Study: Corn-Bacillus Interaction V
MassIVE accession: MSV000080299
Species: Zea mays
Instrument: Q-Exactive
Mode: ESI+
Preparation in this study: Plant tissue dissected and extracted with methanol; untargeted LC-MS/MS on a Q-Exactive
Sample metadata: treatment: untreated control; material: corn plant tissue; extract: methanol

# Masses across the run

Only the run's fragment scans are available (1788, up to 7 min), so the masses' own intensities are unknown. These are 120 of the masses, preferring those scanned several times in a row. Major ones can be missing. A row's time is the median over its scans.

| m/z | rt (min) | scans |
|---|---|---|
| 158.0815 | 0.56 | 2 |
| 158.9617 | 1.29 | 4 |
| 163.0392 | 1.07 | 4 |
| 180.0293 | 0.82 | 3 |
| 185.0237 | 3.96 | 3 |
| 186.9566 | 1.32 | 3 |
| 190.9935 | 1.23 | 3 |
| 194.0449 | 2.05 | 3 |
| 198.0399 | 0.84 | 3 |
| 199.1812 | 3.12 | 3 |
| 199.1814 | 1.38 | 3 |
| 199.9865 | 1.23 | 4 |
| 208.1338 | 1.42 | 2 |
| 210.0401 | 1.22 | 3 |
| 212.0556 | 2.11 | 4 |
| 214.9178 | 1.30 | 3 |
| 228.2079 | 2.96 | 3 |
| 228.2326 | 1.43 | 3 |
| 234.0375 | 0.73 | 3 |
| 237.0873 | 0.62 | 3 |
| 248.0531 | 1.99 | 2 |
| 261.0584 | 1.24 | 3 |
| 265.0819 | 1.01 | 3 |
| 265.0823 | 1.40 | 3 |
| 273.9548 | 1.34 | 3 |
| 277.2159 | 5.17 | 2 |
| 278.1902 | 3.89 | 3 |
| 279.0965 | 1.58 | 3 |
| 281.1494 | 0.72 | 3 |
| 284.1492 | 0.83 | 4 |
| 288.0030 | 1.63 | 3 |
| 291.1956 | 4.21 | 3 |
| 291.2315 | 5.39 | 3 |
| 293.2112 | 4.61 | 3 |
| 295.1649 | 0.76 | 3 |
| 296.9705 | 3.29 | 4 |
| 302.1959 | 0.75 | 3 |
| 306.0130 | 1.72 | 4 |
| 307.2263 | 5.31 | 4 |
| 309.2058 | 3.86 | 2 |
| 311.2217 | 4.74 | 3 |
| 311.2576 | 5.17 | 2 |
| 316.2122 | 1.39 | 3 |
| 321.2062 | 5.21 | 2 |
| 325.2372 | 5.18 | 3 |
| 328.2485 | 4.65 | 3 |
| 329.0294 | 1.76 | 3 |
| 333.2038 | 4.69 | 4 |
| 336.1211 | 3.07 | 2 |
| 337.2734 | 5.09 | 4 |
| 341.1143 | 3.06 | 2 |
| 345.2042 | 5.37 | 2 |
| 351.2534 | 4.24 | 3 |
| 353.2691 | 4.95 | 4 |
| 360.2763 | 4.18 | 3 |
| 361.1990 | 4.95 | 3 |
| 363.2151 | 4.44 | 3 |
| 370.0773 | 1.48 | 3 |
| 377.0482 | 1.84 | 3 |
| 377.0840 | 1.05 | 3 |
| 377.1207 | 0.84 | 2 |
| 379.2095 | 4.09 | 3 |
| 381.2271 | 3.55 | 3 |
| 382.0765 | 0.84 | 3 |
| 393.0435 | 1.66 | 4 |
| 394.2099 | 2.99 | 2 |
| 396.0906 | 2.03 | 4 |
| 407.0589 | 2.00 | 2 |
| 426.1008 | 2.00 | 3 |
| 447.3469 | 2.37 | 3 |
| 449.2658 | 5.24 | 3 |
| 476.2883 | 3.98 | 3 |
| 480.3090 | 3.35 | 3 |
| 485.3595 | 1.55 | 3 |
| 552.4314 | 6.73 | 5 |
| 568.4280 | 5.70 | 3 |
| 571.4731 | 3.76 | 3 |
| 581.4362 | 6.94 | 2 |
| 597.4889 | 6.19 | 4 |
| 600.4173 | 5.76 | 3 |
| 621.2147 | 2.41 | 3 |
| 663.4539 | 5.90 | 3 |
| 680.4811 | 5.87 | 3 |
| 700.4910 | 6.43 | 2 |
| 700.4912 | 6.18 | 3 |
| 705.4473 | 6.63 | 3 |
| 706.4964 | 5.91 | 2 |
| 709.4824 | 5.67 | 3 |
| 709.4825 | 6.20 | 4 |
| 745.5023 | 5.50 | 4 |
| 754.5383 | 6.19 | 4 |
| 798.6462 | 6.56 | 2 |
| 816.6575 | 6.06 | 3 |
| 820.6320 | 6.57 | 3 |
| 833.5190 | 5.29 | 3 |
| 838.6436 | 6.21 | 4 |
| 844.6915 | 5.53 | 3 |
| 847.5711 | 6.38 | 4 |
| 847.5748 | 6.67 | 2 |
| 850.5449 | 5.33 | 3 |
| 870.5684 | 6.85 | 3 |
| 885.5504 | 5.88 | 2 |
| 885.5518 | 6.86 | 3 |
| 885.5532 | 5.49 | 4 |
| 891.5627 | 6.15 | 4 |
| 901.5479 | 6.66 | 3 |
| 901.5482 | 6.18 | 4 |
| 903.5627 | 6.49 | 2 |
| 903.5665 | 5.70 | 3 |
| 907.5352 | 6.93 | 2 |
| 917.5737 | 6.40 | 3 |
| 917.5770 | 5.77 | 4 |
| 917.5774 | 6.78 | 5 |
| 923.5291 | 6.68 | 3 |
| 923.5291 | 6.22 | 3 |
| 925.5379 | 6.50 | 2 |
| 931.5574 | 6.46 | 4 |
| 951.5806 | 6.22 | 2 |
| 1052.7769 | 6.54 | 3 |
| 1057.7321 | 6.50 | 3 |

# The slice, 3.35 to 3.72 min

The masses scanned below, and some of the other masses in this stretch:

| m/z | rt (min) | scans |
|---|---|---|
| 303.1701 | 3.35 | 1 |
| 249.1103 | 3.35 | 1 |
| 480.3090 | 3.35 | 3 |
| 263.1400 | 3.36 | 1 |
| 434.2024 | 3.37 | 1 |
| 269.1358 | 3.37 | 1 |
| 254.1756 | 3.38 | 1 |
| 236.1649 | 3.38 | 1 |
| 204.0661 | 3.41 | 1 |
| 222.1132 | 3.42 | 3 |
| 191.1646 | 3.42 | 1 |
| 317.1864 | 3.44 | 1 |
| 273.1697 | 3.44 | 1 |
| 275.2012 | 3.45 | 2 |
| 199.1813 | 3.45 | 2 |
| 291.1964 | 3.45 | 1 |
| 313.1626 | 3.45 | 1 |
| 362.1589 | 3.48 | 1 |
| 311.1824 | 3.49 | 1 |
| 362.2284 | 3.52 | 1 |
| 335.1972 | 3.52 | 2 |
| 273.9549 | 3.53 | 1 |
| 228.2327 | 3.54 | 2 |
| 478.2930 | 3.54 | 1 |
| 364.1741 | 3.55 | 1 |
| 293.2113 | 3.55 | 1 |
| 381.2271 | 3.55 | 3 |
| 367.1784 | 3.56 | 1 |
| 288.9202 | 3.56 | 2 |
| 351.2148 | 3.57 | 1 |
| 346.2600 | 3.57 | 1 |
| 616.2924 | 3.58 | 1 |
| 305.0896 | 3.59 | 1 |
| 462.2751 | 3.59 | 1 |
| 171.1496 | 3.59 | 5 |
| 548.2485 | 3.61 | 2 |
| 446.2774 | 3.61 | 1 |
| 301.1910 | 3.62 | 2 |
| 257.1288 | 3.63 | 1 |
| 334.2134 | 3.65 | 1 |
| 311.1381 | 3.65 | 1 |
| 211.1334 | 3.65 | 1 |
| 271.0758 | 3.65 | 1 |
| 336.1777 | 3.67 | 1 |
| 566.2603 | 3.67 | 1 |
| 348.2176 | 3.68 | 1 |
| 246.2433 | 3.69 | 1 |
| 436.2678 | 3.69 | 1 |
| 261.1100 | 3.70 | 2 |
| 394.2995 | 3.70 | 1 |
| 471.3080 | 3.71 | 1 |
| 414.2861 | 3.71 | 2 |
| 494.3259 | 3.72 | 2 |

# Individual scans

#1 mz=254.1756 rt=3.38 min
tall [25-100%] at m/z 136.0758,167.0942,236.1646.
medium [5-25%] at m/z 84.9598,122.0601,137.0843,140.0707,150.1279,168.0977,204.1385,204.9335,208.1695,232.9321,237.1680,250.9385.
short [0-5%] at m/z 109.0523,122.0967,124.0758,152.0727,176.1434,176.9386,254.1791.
Ion C14H24NO3+, likely [M+H]+ of C14H23NO3; structure open. Estimated probability 0.95.
Annotated peaks: 236.1646 = C14H22NO2+ | 208.1695 = C13H22NO+ | 204.1385 = C13H18NO+ | 176.1434 = C12H18N+ | 167.0942 = C9H13NO2+• | 150.1279 = C10H16N+ | 140.0707 = C7H10NO2+ | 137.0843 = C8H11NO+• | 136.0758 = C8H10NO+ | 122.0601 = C7H8NO+

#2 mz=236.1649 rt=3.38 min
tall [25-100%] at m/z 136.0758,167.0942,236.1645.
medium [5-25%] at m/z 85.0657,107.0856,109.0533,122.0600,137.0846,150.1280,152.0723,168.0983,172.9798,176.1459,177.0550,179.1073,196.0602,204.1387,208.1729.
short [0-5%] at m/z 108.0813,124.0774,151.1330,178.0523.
Elutes with scan 1, and the two masses fit one molecule, C14H23NO3, as [M+H]+ there and [M+H-H2O]+ here. The ion is then C14H22NO2+.
Annotated peaks: 236.1645 = C14H22NO2+ precursor | 204.1387 = C13H18NO+ | 179.1073 = C11H15O2+ | 167.0942 = C9H13NO2+• | 150.1280 = C10H16N+ | 137.0846 = C8H11NO+• | 136.0758 = C8H10NO+ | 122.0600 = C7H8NO+ | 107.0856 = C8H11+ | 85.0657 = C5H9O+

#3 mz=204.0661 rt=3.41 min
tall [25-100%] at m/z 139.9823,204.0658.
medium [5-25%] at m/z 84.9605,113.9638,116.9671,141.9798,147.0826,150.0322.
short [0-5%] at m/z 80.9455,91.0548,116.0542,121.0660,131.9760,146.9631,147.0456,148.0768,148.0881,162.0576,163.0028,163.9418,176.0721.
Best ion formula, uncertain: C11H10NO3+. This scan alone may not settle the call.

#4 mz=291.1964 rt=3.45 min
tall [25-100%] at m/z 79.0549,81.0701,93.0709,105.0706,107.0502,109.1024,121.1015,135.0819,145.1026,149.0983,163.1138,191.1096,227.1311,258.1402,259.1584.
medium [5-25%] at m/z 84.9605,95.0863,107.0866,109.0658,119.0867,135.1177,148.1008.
Composition C18H27O3+; not identified further. This scan alone may not settle the call.

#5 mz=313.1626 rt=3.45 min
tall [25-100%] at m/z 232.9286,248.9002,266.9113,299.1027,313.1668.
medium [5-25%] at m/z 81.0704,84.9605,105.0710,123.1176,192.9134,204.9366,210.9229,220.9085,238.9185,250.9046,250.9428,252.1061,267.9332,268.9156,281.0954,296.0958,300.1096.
Small ions: 123.1176 C9H15+, 81.0704 C6H9+. No confident formula. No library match.

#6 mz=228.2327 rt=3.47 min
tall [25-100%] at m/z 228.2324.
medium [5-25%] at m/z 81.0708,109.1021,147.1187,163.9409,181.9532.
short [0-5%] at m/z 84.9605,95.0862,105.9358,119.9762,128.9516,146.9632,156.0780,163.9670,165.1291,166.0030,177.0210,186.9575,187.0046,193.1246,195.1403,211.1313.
Best ion formula, uncertain: C14H30NO+. This scan alone may not settle the call.

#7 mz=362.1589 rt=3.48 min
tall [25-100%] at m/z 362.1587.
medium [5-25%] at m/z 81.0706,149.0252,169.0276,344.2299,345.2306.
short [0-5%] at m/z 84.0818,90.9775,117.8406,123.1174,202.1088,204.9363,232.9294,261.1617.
Small ions: 123.1174 C9H15+, 81.0706 C6H9+. No confident formula. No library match.

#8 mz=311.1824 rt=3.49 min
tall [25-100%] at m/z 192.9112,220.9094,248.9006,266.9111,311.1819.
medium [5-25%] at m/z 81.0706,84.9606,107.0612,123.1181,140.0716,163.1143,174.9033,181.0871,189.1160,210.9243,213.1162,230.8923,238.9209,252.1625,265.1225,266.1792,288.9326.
Small ions: 81.0706 C6H9+. No confident formula. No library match.

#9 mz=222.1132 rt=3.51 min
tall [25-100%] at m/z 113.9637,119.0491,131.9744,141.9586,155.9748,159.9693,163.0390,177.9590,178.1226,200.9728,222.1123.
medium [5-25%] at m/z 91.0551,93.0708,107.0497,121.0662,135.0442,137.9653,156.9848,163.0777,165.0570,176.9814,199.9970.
Best ion formula, uncertain: C12H16NO3+. This scan alone may not settle the call. Some main peaks are unassigned, so the spectrum may be mixed.

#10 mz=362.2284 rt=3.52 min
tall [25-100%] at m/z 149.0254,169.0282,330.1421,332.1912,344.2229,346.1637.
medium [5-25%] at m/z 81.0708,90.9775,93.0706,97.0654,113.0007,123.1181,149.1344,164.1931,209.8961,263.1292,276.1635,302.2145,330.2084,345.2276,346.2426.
Small ions: 97.0654 C6H9O+, 93.0706 C7H9+, 81.0708 C6H9+. No confident formula. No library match.

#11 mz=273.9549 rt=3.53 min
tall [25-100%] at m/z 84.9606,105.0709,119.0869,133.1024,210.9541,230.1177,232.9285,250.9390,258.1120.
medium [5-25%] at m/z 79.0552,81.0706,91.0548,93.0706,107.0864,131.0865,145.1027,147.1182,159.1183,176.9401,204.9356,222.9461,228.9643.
Likely inorganic or metal-containing ion. This scan alone may not settle the call. Estimated probability 0.78.

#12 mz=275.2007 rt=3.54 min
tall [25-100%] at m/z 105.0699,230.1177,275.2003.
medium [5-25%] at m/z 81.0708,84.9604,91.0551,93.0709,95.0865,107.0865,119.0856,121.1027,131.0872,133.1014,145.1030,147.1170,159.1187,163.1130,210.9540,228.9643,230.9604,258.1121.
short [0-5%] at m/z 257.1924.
Composition C18H27O2+; not identified further. Estimated probability 0.99.
Annotated peaks: 275.2003 = C18H27O2+ precursor | 147.1170 = C11H15+ | 133.1014 = C10H13+ | 119.0856 = C9H11+ | 107.0865 = C8H11+ | 105.0699 = C8H9+ | 95.0865 = C7H11+ | 93.0709 = C7H9+ | 91.0551 = C7H7+ | 81.0708 = C6H9+

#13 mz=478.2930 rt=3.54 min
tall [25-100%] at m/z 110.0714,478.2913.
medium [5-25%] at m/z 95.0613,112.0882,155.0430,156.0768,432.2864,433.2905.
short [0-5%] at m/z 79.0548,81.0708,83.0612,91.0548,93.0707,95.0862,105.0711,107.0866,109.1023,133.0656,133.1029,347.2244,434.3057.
C25H40N3O6+ fits the precursor's mass; [M+H]+ of C25H39N3O6. Structure not assigned.
Annotated peaks: 478.2913 = C25H40N3O6+ precursor | 432.2864 = C24H38N3O4+ | 156.0768 = C6H10N3O2+ | 110.0714 = C5H8N3+ | 107.0866 = C8H11+ | 95.0613 = C5H7N2+ | 93.0707 = C7H9+ | 91.0548 = C7H7+ | 83.0612 = C4H7N2+ | 81.0708 = C6H9+

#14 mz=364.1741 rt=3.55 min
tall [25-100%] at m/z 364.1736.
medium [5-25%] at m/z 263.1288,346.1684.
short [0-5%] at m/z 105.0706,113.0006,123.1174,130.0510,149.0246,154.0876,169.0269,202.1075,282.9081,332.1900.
Small ions: 123.1174 C9H15+, 105.0706 C8H9+. No confident formula. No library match.

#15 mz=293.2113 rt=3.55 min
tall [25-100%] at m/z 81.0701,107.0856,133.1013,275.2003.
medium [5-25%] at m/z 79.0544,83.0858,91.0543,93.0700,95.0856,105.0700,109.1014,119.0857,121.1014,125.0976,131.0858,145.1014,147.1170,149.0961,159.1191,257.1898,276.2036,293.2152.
Composition C18H29O3+; not identified further. Estimated probability 1.00. Likely class: Fatty Acyls.
Annotated peaks: 275.2003 = C18H27O2+ | 257.1898 = C18H25O+ | 149.0961 = C10H13O+ | 147.1170 = C11H15+ | 145.1014 = C11H13+ | 133.1013 = C10H13+ | 131.0858 = C10H11+ | 121.1014 = C9H13+ | 119.0857 = C9H11+ | 109.1014 = C8H13+ | 107.0856 = C8H11+ | 105.0700 = C8H9+ | 95.0856 = C7H11+ | 93.0700 = C7H9+ | 91.0543 = C7H7+ | 83.0858 = C6H11+ | 81.0701 = C6H9+ | 79.0544 = C6H7+

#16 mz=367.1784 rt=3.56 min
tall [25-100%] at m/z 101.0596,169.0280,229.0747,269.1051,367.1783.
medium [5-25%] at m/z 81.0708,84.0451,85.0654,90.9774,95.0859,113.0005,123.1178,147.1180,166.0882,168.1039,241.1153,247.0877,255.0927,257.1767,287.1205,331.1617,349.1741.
Small ions: 123.1178 C9H15+, 95.0859 C7H11+, 85.0654 C5H9O+, 84.0451 C4H6NO+, 81.0708 C6H9+. No confident formula. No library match.

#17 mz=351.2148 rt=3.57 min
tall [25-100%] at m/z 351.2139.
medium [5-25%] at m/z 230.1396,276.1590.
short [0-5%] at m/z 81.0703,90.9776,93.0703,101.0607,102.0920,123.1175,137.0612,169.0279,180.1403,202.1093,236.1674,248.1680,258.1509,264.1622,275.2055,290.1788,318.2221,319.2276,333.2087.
Small ions: 123.1175 C9H15+, 102.0920 C5H12NO+, 93.0703 C7H9+, 81.0703 C6H9+. No confident formula. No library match.

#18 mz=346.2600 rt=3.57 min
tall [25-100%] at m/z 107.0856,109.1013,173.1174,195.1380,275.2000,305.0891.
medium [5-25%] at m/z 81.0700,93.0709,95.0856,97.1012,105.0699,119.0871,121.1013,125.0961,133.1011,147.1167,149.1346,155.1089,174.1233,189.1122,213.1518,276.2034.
Ion C18H36NO5+, likely [M+NH4]+ of C18H32O5; structure open. Estimated probability 0.97.
Annotated peaks: 275.2000 = C18H27O2+ | 213.1518 = C15H19N+• | 189.1122 = C9H17O4+ | 173.1174 = C9H17O3+ | 147.1167 = C11H15+ | 133.1011 = C10H13+ | 125.0961 = C8H13O+ | 121.1013 = C9H13+ | 109.1013 = C8H13+ | 107.0856 = C8H11+ | 105.0699 = C8H9+ | 97.1012 = C7H13+ | 95.0856 = C7H11+ | 93.0709 = C7H9+ | 81.0700 = C6H9+

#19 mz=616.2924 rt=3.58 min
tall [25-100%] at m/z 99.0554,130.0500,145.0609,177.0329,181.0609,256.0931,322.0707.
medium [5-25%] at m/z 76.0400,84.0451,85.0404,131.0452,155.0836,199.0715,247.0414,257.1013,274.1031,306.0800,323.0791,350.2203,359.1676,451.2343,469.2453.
Small ions: 145.0609 C5H9N2O3+, 130.0500 C5H8NO3+, 99.0554 C4H7N2O+, 85.0404 C3H5N2O+, 84.0451 C4H6NO+, 76.0400 C2H6NO2+. No confident formula. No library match.

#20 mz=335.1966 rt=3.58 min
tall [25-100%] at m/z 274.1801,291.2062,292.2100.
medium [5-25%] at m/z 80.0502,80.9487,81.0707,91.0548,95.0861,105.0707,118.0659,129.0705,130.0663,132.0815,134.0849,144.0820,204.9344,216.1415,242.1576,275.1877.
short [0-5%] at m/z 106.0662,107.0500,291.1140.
Best ion formula, uncertain: C18H27N2O4+. Estimated probability 0.68.
Candidates for C18H26N2O4 [M+H]+, with the chance of each: 0.21 CCOC(=O)CC(N)C1CCN(C(=O)OCc2ccccc2)CC1 | 0.04 CCOC(=O)CC(N)C1CCCN(C(=O)OCc2ccccc2)C1 | 0.75 none of these
Annotated peaks: 291.2062 = C17H27N2O2+ | 274.1801 = C17H24NO2+ | 132.0815 = C9H10N+ | 129.0705 = C10H9+ | 118.0659 = C8H8N+ | 107.0500 = C7H7O+ | 106.0662 = C7H8N+ | 105.0707 = C8H9+ | 95.0861 = C7H11+ | 91.0548 = C7H7+ | 81.0707 = C6H9+ | 80.0502 = C5H6N+

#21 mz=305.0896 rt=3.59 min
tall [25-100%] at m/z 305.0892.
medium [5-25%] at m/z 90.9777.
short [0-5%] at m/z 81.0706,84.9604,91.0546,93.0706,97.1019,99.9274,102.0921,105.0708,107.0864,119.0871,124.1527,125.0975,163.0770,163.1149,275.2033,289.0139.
Best ion formula, uncertain: C16H14N2NaO3+.

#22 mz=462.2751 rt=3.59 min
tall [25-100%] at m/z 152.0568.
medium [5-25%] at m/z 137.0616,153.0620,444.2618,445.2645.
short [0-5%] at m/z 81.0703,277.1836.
Best ion formula, uncertain: C21H42NaO9+. What was isolated is the M+1 isotope of that ion.

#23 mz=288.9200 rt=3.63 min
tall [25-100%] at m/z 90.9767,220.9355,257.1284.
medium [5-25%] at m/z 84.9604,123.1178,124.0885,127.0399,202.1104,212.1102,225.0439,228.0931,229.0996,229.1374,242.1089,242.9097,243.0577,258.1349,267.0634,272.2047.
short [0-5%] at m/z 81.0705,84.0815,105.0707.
Likely inorganic or metal-containing ion. This scan alone may not settle the call. Estimated probability 0.70.

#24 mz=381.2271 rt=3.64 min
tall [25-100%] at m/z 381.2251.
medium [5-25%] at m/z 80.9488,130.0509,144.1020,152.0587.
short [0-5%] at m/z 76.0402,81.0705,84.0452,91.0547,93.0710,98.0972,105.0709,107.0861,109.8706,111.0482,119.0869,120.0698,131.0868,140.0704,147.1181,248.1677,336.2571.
Best ion formula, uncertain: C21H33O6+. This scan alone may not settle the call.

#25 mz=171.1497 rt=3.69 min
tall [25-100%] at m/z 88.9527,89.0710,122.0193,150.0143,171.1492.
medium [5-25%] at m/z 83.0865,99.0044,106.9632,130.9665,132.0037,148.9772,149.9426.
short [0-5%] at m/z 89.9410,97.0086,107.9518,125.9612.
Best ion formula, uncertain: C9H19N2O+. The call may need more than this one scan. Some main peaks are unassigned, so the spectrum may be mixed.

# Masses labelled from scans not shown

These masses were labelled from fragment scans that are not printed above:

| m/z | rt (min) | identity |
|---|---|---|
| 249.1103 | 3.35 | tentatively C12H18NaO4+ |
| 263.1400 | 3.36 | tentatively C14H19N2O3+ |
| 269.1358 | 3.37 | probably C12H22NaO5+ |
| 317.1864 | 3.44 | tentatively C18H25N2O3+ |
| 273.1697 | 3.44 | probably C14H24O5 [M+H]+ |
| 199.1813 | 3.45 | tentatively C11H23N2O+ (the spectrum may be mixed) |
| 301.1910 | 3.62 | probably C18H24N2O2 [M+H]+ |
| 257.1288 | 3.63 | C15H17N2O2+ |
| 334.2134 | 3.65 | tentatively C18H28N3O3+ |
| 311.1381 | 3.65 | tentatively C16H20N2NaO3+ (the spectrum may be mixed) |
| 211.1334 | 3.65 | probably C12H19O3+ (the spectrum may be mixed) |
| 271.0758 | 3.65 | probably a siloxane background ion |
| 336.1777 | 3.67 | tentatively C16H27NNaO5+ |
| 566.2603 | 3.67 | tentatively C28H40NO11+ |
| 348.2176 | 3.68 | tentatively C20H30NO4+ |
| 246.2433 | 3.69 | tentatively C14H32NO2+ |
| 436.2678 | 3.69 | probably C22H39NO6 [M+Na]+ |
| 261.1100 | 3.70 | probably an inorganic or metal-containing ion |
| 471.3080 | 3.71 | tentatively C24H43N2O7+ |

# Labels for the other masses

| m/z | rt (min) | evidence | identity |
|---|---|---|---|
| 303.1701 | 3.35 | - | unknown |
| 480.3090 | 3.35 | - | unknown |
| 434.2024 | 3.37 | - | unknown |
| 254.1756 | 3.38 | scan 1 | probably C14H23NO3 [M+H]+ |
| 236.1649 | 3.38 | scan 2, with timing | probably [M+H-H2O]+ of the molecule that gives 254.1756 (C14H23NO3) |
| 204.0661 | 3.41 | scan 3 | tentatively C11H10NO3+ |
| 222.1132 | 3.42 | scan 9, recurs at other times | tentatively C12H16NO3+ (the spectrum may be mixed) (perhaps background, or a peak's tail) |
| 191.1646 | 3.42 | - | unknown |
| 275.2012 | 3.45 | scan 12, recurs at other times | C18H27O2+ (perhaps background, or a peak's tail) |
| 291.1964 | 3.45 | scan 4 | probably C18H27O3+ |
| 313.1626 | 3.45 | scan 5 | unknown |
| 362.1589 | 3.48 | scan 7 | unknown |
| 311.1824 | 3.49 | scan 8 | unknown |
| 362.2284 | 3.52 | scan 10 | unknown |
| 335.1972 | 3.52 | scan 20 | tentatively C18H27N2O4+ |
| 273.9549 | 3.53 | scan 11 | probably an inorganic or metal-containing ion |
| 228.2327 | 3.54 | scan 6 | tentatively C14H30NO+ |
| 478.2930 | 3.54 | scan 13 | probably C25H39N3O6 [M+H]+ |
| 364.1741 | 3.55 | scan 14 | unknown |
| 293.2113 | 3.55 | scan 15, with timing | probably [M+H-2H2O]+ of the molecule that gives 346.2600 (C18H32O5) |
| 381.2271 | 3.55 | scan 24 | tentatively C21H33O6+ |
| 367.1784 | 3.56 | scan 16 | unknown |
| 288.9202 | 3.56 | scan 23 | probably an inorganic or metal-containing ion |
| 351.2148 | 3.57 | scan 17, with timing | probably [M+Na]+ of the molecule that gives 346.2600 (C18H32O5) |
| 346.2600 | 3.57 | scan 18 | probably C18H32O5 [M+NH4]+ |
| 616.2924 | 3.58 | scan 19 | unknown |
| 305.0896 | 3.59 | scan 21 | tentatively C16H14N2NaO3+ |
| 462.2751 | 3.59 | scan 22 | perhaps an isotope peak of C21H42NaO9+ |
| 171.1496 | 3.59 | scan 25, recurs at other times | tentatively C9H19N2O+ (the spectrum may be mixed) (perhaps background, or a peak's tail) |
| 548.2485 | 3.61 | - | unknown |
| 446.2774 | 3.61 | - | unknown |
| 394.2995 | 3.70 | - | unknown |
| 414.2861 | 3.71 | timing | probably [M+H]+ of the molecule that gives 436.2678 (C22H39NO6) |
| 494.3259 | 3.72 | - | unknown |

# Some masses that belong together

- At 3.38 min, 2 masses probably come from one molecule, C14H23NO3: 254.1756 [M+H]+ and 236.1649 [M+H-H2O]+.
- At 3.57 min, 3 masses probably come from one molecule, C18H32O5: 346.2600 [M+NH4]+, 351.2148 [M+Na]+ and 293.2113 [M+H-2H2O]+.
- At 3.69 min, 2 masses probably come from one molecule, C22H39NO6: 436.2678 [M+Na]+ and 414.2861 [M+H]+.